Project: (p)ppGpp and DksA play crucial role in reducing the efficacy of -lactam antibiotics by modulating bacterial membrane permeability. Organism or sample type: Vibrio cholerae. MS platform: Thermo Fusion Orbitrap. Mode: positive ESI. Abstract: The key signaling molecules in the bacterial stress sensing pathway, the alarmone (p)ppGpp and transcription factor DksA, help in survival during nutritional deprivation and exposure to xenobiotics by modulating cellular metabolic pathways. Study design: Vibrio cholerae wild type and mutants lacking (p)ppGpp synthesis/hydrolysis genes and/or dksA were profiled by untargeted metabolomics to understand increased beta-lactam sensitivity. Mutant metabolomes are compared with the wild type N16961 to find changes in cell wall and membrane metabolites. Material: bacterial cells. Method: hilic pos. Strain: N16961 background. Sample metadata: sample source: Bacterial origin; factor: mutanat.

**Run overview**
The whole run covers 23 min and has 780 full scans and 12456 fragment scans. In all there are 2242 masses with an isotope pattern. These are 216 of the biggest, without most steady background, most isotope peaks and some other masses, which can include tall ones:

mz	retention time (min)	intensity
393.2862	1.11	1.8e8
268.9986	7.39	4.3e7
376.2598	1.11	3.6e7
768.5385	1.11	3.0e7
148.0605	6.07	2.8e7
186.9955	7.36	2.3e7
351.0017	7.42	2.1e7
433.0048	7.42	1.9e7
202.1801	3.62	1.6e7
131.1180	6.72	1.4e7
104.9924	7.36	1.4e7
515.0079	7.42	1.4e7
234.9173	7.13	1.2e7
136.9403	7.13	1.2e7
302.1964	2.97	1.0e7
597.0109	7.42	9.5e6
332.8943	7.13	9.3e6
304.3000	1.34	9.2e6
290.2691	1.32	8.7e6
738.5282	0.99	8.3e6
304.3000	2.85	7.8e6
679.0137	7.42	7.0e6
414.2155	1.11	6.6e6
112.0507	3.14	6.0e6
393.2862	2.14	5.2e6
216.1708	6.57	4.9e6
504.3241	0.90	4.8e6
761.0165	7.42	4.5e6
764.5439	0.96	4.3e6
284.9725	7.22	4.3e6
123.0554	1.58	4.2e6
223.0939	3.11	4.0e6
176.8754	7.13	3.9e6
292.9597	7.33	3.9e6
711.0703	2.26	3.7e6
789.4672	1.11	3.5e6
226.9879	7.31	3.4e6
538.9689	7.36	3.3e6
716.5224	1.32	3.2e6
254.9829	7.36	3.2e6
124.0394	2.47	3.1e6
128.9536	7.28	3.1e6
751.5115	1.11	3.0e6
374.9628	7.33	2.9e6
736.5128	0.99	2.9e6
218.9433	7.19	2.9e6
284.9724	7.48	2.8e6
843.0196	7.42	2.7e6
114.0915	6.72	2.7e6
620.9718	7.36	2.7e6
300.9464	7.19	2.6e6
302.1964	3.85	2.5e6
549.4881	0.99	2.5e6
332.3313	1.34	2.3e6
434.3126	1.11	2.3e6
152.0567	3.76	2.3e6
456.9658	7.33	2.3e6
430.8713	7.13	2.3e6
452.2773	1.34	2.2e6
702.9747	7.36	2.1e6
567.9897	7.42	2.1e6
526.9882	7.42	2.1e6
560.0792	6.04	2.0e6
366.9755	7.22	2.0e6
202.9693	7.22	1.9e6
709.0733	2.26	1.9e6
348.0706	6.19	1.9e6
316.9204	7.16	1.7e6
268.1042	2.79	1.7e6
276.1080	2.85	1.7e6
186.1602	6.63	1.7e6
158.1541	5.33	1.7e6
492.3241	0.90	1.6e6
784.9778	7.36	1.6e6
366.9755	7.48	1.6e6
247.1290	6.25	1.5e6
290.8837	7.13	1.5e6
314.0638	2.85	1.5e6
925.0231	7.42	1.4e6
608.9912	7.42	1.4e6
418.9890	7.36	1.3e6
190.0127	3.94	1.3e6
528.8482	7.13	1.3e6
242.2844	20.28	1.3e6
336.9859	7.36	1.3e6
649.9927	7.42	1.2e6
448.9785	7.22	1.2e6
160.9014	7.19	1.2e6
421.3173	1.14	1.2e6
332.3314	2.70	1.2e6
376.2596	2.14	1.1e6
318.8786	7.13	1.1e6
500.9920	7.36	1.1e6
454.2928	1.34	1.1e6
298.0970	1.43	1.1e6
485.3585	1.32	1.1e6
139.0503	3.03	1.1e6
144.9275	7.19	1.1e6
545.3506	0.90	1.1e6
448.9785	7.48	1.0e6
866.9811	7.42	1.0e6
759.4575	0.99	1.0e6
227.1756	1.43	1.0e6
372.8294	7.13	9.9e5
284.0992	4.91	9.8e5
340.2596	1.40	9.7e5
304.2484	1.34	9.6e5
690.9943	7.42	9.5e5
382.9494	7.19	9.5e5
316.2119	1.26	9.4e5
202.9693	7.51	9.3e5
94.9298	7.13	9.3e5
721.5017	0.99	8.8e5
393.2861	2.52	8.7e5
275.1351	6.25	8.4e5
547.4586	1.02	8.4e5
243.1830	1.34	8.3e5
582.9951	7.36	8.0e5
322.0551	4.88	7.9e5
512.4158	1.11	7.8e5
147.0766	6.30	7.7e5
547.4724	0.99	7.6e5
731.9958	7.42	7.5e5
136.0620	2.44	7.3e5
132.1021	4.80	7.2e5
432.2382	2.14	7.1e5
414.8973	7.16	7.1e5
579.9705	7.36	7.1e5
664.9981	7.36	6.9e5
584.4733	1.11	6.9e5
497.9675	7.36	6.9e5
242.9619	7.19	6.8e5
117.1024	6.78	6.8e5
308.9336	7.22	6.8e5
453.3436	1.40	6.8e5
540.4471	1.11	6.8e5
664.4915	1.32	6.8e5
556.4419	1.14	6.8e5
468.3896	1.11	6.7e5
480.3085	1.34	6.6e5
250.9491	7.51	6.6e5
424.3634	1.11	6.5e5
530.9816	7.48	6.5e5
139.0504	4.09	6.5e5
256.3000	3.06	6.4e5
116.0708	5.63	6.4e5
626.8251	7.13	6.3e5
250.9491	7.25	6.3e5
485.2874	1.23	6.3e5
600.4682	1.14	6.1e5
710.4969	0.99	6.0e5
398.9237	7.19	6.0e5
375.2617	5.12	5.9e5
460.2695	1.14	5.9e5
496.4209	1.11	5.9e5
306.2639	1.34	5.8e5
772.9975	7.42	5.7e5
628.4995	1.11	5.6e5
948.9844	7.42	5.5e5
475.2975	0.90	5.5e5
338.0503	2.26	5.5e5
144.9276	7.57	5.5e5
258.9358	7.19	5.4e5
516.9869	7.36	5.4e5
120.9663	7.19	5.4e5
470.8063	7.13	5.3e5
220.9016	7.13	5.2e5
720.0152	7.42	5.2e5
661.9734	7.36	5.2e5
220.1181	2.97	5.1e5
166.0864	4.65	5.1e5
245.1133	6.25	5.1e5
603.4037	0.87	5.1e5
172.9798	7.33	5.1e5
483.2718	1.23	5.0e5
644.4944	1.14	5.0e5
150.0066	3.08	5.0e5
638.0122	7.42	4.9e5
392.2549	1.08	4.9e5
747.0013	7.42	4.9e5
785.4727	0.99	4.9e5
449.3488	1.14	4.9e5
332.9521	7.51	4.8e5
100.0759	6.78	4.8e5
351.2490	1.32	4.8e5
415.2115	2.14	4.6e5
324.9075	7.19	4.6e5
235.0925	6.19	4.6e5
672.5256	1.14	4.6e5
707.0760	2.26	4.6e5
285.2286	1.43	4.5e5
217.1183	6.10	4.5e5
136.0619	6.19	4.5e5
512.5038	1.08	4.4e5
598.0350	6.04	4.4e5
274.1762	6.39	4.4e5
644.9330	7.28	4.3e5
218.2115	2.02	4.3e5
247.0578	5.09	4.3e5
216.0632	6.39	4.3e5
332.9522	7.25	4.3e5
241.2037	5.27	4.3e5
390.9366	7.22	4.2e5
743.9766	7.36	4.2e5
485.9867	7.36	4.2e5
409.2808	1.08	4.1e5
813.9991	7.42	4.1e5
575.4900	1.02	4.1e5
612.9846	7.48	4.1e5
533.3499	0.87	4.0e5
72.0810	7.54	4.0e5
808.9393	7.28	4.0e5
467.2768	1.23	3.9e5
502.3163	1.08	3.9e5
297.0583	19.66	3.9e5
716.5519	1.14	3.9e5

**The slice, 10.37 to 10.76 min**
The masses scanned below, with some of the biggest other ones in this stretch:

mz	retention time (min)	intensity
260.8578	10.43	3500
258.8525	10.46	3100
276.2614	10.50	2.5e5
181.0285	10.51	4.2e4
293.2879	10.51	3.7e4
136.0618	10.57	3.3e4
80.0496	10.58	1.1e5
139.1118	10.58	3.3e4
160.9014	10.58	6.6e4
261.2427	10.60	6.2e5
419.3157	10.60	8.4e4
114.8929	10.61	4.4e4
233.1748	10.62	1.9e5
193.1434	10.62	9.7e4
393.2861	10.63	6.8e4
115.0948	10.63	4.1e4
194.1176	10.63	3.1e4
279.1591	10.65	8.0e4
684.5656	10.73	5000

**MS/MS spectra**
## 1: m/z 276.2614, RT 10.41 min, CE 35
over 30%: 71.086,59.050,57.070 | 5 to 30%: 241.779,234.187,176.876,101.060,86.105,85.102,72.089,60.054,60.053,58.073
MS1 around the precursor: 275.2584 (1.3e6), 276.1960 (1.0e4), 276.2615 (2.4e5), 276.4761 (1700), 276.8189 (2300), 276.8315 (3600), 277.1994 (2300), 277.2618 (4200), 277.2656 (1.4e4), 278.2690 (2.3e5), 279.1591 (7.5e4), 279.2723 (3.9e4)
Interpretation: Ion C16H35O3+, likely [M+H]+ of C16H34O3; structure open. What was isolated is the M+1 isotope of that ion.

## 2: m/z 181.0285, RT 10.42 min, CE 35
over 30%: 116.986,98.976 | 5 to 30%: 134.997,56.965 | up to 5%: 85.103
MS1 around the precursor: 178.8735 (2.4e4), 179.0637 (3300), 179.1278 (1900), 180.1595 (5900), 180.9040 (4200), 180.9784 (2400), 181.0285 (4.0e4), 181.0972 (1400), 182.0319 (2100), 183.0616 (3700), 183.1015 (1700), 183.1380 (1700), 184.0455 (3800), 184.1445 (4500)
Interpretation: Likely inorganic or metal-containing ion.

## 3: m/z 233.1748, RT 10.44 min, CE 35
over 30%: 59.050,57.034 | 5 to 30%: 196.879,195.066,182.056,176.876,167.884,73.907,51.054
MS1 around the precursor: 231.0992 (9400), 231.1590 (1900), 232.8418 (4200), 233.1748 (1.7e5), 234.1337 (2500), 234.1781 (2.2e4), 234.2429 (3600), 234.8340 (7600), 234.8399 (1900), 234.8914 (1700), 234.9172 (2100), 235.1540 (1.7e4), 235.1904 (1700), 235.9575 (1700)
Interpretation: The ion is C12H25O4+. A better scan would help confirm this.
Peak assignments: 57.034: C3H5O+; 59.050: C3H7O+

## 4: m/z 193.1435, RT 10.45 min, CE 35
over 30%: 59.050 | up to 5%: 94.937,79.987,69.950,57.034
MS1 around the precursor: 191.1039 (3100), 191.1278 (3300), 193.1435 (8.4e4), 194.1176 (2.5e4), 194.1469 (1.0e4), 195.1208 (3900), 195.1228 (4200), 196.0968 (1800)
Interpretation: The ion is C9H21O4+.
Peak assignments: 57.034: C3H5O+; 59.050: C3H7O+

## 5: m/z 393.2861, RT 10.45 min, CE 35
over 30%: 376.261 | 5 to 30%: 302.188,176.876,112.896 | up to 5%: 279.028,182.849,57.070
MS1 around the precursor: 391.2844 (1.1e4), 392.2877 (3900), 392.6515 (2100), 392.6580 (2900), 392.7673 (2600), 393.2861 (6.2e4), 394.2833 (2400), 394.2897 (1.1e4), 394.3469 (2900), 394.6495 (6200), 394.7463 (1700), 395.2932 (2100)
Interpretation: Tentatively CC(C)(C)C(=O)Nc1cc(NC(=O)C(C)(C)C)cc(NC(=O)C(C)(C)C)c1 (C21H33N3O3, [M+NH4]+). A better scan would help confirm this.
Peak assignments: 57.070: C4H9+; 376.261: C21H34N3O3+
Ranked candidates for C21H33N3O3 [M+NH4]+: CC(C)(C)C(=O)Nc1cc(NC(=O)C(C)(C)C)cc(NC(=O)C(C)(C)C)c1 0.55; other 0.45

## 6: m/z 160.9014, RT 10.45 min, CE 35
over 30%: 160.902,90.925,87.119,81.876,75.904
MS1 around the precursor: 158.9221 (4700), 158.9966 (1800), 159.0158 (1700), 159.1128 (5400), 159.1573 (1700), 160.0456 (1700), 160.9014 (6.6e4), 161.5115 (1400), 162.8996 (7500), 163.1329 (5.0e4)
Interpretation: Likely inorganic or metal-containing ion.

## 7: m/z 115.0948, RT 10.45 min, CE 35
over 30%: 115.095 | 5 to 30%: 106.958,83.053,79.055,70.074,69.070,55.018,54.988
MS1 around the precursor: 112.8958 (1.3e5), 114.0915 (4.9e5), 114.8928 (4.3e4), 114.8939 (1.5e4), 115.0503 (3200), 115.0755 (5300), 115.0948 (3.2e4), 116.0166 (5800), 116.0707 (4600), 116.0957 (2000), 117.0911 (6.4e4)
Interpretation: The ion is C6H12NO+. What was isolated is the M+1 isotope of that ion. The spectrum may be mixed.

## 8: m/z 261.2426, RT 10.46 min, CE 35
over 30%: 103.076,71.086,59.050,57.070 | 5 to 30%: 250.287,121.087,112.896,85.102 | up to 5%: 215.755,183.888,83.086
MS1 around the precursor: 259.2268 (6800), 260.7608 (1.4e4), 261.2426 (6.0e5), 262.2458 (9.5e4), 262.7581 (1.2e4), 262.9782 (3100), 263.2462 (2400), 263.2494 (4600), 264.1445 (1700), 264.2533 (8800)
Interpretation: Ion C15H33O3+, likely [M+H]+ of C15H32O3; structure open.
Peak assignments: 57.070: C4H9+; 59.050: C3H7O+; 71.086: C5H11+; 83.086: C6H11+; 85.102: C6H13+; 103.076: C5H11O2+; 121.087: C5H13O3+
Ranked candidates for C15H32O3 [M+H]+: 1-[2-(2-methoxyethoxy)ethoxy]decane, CCCCCCCCCCOCCOCCOC 0.45; other 0.55

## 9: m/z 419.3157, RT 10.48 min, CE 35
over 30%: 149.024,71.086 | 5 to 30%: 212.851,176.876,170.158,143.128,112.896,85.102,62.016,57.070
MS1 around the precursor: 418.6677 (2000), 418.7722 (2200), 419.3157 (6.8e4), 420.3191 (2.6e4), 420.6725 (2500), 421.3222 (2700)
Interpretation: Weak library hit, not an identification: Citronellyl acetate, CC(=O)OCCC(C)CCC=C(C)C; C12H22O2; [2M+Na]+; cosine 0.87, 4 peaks. Ranked ion formulas (unconfirmed): C26H43O4+ 0.73. If C26H43O4+: assigned product ions: 149.024 C8H5O3+, 85.102 C6H13+, 71.086 C5H11+, 57.070 C4H9+.

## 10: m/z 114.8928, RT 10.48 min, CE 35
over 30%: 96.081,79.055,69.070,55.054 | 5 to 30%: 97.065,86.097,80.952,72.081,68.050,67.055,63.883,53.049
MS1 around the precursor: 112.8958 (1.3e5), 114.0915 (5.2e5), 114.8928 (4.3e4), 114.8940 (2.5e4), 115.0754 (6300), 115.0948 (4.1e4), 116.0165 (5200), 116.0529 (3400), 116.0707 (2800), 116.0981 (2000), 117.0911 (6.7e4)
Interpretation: No confident match or formula. The spectrum may be mixed.

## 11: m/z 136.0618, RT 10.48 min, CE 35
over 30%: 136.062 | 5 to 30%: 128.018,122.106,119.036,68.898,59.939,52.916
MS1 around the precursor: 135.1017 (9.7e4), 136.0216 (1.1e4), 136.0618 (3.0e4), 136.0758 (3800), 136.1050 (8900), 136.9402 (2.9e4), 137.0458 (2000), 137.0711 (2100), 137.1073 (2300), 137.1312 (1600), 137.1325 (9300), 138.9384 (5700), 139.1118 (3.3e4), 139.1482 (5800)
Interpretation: The ion is C5H6N5+.

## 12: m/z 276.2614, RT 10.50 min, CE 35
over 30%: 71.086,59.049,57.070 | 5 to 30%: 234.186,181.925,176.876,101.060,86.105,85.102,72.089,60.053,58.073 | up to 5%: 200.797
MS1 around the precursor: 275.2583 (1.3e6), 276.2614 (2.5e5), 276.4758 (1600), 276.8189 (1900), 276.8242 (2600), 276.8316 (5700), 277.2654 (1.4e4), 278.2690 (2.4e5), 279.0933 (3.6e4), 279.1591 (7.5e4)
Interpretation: Ion C16H35O3+, likely [M+H]+ of C16H34O3; structure open. What was isolated is the M+1 isotope of that ion.

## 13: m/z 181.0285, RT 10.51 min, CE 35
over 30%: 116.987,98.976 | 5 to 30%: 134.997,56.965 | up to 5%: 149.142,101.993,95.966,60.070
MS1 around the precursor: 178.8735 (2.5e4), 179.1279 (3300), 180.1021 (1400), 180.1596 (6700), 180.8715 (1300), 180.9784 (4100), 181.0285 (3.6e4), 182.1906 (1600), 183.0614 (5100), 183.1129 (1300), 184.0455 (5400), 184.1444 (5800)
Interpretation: Likely inorganic or metal-containing ion.

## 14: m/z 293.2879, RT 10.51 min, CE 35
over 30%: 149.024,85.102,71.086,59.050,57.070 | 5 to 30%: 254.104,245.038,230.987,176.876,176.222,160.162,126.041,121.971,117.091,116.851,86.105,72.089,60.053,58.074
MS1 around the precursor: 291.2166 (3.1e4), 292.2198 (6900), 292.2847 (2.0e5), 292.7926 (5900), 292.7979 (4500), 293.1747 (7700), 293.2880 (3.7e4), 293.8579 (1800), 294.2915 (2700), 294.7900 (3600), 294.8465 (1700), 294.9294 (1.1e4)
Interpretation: Ion C16H38NO3+, likely [M+NH4]+ of C16H34O3; structure open. What was isolated is the M+1 isotope of that ion.

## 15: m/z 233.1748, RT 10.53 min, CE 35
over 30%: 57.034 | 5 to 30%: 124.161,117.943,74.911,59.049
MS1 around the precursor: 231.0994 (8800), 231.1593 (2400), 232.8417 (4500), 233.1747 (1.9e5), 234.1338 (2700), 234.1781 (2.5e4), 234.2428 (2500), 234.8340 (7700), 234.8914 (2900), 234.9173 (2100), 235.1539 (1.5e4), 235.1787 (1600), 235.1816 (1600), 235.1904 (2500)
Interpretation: The ion is C12H25O4+.
Peak assignments: 57.034: C3H5O+; 59.049: C3H7O+
Ranked candidates for C12H26O5 [M+H-H2O]+: Tetrapropylene glycol, CC(O)COC(C)COC(C)COC(C)CO 0.15; other 0.85

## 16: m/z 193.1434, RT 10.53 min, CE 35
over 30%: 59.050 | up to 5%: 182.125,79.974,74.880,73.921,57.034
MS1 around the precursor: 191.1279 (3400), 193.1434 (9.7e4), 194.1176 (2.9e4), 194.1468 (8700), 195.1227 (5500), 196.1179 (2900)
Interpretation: The ion is C9H21O4+.
Peak assignments: 59.050: C3H7O+
Ranked candidates for C9H20O4 [M+H]+: 2-[2-(2-hydroxypropoxy)propoxy]propan-1-ol, CC(O)COC(C)COC(C)CO 0.21; 3-[3-(3-hydroxypropoxy)propoxy]propan-1-ol, OCCCOCCCOCCCO 0.13; CC(CO)OCCCOCCCO (in silico) 0.04; other 0.62

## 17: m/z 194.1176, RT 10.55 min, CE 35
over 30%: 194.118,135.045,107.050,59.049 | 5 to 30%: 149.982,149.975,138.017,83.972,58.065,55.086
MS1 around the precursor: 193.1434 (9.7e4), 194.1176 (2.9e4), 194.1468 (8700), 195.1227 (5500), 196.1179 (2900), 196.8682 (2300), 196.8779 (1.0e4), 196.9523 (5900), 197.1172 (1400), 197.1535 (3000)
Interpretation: The ion is C11H16NO2+.
Peak assignments: 58.065: C3H8N+; 59.049: C3H7O+; 107.050: C7H7O+; 135.045: C8H7O2+; 194.118: precursor
Ranked candidates for C11H16NO2 [M]+: (4-carboxyphenyl)methyl-trimethylazanium, C[N+](C)(C)Cc1ccc(C(=O)O)cc1 0.33; other 0.67

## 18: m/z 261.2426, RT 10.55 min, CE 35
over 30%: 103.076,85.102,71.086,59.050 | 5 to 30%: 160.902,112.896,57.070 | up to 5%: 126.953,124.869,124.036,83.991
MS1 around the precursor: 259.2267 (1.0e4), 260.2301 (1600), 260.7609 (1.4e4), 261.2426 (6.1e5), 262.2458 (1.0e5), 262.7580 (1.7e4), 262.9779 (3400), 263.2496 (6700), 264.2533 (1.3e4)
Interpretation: Ion C15H33O3+, likely [M+H]+ of C15H32O3; structure open.
Peak assignments: 57.070: C4H9+; 59.050: C3H7O+; 71.086: C5H11+; 85.102: C6H13+; 103.076: C5H11O2+
Ranked candidates for C15H32O3 [M+H]+: 1-[2-(2-methoxyethoxy)ethoxy]decane, CCCCCCCCCCOCCOCCOC 0.45; other 0.55

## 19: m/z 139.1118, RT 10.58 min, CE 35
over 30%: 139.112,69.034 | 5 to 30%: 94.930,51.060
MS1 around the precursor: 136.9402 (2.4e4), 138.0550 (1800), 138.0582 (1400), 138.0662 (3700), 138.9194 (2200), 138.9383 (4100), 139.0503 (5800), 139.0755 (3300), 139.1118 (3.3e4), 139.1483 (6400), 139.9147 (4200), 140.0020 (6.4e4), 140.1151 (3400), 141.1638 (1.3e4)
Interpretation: The ion is C9H15O+.
Peak assignments: 69.034: C4H5O+; 139.112: precursor
Ranked candidates for C9H14O [M+H]+: Isophorone, CC1=CC(=O)CC(C)(C)C1 0.37; other 0.63

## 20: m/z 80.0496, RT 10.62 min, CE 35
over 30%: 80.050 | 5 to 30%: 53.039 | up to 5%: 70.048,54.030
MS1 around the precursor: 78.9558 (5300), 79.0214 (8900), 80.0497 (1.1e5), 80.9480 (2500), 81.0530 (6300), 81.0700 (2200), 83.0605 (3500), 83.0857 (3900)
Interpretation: The ion is C5H6N+. May be an in-source fragment.
Peak assignments: 53.039: C4H5+; 80.050: precursor

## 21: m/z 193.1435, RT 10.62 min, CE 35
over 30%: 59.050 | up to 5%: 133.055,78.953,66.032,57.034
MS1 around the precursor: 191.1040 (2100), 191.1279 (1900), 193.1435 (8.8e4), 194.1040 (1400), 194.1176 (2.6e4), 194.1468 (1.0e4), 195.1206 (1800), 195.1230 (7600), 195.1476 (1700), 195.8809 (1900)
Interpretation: The ion is C9H21O4+.
Peak assignments: 59.050: C3H7O+

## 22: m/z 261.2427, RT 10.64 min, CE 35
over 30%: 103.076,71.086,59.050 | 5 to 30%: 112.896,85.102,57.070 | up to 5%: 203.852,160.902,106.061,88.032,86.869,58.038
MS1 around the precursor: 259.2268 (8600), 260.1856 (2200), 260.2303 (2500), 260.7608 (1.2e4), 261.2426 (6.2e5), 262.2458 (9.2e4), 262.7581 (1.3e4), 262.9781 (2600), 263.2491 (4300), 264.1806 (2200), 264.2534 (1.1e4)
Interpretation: Ion C15H33O3+, likely [M+H]+ of C15H32O3; structure open.
Peak assignments: 57.070: C4H9+; 59.050: C3H7O+; 71.086: C5H11+; 85.102: C6H13+; 103.076: C5H11O2+
Ranked candidates for C15H32O3 [M+H]+: 1-[2-(2-methoxyethoxy)ethoxy]decane, CCCCCCCCCCOCCOCCOC 0.45; other 0.55

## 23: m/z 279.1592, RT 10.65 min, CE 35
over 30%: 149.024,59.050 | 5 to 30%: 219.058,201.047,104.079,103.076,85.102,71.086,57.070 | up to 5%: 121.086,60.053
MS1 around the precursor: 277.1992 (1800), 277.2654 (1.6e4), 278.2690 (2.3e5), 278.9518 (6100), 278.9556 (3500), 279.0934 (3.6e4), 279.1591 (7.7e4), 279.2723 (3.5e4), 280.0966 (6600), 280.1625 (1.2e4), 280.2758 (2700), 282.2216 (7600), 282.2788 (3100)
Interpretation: The ion is C16H23O4+.
Peak assignments: 57.070: C4H9+; 59.050: C3H7O+; 71.086: C5H11+; 85.102: C6H13+; 103.076: C5H11O2+; 149.024: C8H5O3+
Ranked candidates for C16H22O4 [M+H]+: Octyl hydrogen phthalate, CCCCCCCCOC(=O)c1ccccc1C(=O)O 0.16; Diisobutyl phthalate, CC(C)COC(=O)c1ccccc1C(=O)OCC(C)C 0.05; Dibutyl phthalate, CCCCOC(=O)c1ccccc1C(=O)OCCCC 0.05; other 0.74

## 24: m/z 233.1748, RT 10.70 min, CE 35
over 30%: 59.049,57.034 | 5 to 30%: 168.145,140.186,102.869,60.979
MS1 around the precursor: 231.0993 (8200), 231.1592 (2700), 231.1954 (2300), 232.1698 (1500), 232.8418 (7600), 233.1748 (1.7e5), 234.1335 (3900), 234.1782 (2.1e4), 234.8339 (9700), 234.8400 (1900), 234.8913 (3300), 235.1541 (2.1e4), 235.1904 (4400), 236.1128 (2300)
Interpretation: The ion is C12H25O4+.
Peak assignments: 57.034: C3H5O+; 59.049: C3H7O+

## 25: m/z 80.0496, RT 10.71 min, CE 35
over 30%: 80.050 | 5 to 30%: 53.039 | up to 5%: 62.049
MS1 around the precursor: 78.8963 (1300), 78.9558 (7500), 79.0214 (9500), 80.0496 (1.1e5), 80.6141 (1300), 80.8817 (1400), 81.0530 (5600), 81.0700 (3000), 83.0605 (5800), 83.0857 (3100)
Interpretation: The ion is C5H6N+. May be an in-source fragment.
Peak assignments: 53.039: C4H5+; 80.050: precursor

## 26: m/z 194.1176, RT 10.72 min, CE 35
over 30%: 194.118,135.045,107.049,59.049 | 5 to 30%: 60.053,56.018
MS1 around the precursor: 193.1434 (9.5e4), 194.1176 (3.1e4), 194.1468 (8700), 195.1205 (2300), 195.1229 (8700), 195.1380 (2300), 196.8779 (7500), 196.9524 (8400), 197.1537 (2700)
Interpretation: The ion is C11H16NO2+.
Peak assignments: 59.049: C3H7O+; 107.049: C7H7O+; 135.045: C8H7O2+; 194.118: precursor

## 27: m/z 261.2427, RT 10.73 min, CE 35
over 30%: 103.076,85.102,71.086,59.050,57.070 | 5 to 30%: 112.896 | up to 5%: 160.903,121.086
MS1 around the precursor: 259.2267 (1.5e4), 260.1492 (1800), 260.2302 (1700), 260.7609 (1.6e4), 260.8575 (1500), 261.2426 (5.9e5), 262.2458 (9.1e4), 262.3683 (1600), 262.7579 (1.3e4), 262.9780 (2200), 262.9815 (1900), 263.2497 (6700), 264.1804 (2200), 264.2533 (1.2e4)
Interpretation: Ion C15H33O3+, likely [M+H]+ of C15H32O3; structure open.
Peak assignments: 57.070: C4H9+; 59.050: C3H7O+; 71.086: C5H11+; 85.102: C6H13+; 103.076: C5H11O2+; 121.086: C5H13O3+
Ranked candidates for C15H32O3 [M+H]+: 1-[2-(2-methoxyethoxy)ethoxy]decane, CCCCCCCCCCOCCOCCOC 0.45; other 0.55

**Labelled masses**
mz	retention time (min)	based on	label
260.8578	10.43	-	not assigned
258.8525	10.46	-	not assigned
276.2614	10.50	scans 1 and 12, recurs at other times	perhaps an isotope peak of C16H35O3+ (perhaps background, or a peak's tail)
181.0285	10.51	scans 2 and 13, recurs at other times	probably an inorganic or metal-containing ion (perhaps background, or a peak's tail)
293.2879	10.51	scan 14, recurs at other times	perhaps an isotope peak of C16H38NO3+ (perhaps background, or a peak's tail)
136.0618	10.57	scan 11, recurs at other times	probably C5H6N5+ (perhaps background, or a peak's tail)
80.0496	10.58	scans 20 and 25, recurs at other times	C5H6N+ (perhaps background, or a peak's tail)
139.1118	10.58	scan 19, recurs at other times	C9H15O+ (perhaps background, or a peak's tail)
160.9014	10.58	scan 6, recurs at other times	probably an inorganic or metal-containing ion (perhaps background, or a peak's tail)
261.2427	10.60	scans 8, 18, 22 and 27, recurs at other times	probably C15H32O3 [M+H]+ (perhaps background, or a peak's tail)
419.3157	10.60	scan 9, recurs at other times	not assigned (perhaps background, or a peak's tail)
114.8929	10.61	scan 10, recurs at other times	not assigned (perhaps background, or a peak's tail)
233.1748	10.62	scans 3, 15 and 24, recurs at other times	probably C12H25O4+ (perhaps background, or a peak's tail)
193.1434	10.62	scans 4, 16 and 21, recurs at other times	C9H21O4+ (perhaps background, or a peak's tail)
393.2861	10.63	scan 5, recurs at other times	tentatively CC(C)(C)C(=O)Nc1cc(NC(=O)C(C)(C)C)cc(NC(=O)C(C)(C)C)c1, C21H33N3O3 [M+NH4]+, usually a lab contaminant (perhaps background, or a peak's tail)
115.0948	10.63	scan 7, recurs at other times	perhaps an isotope peak of C6H12NO+ (perhaps background, or a peak's tail)
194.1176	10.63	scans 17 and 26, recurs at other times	C11H16NO2+ (perhaps background, or a peak's tail)
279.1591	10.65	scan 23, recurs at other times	C16H23O4+ (perhaps background, or a peak's tail)
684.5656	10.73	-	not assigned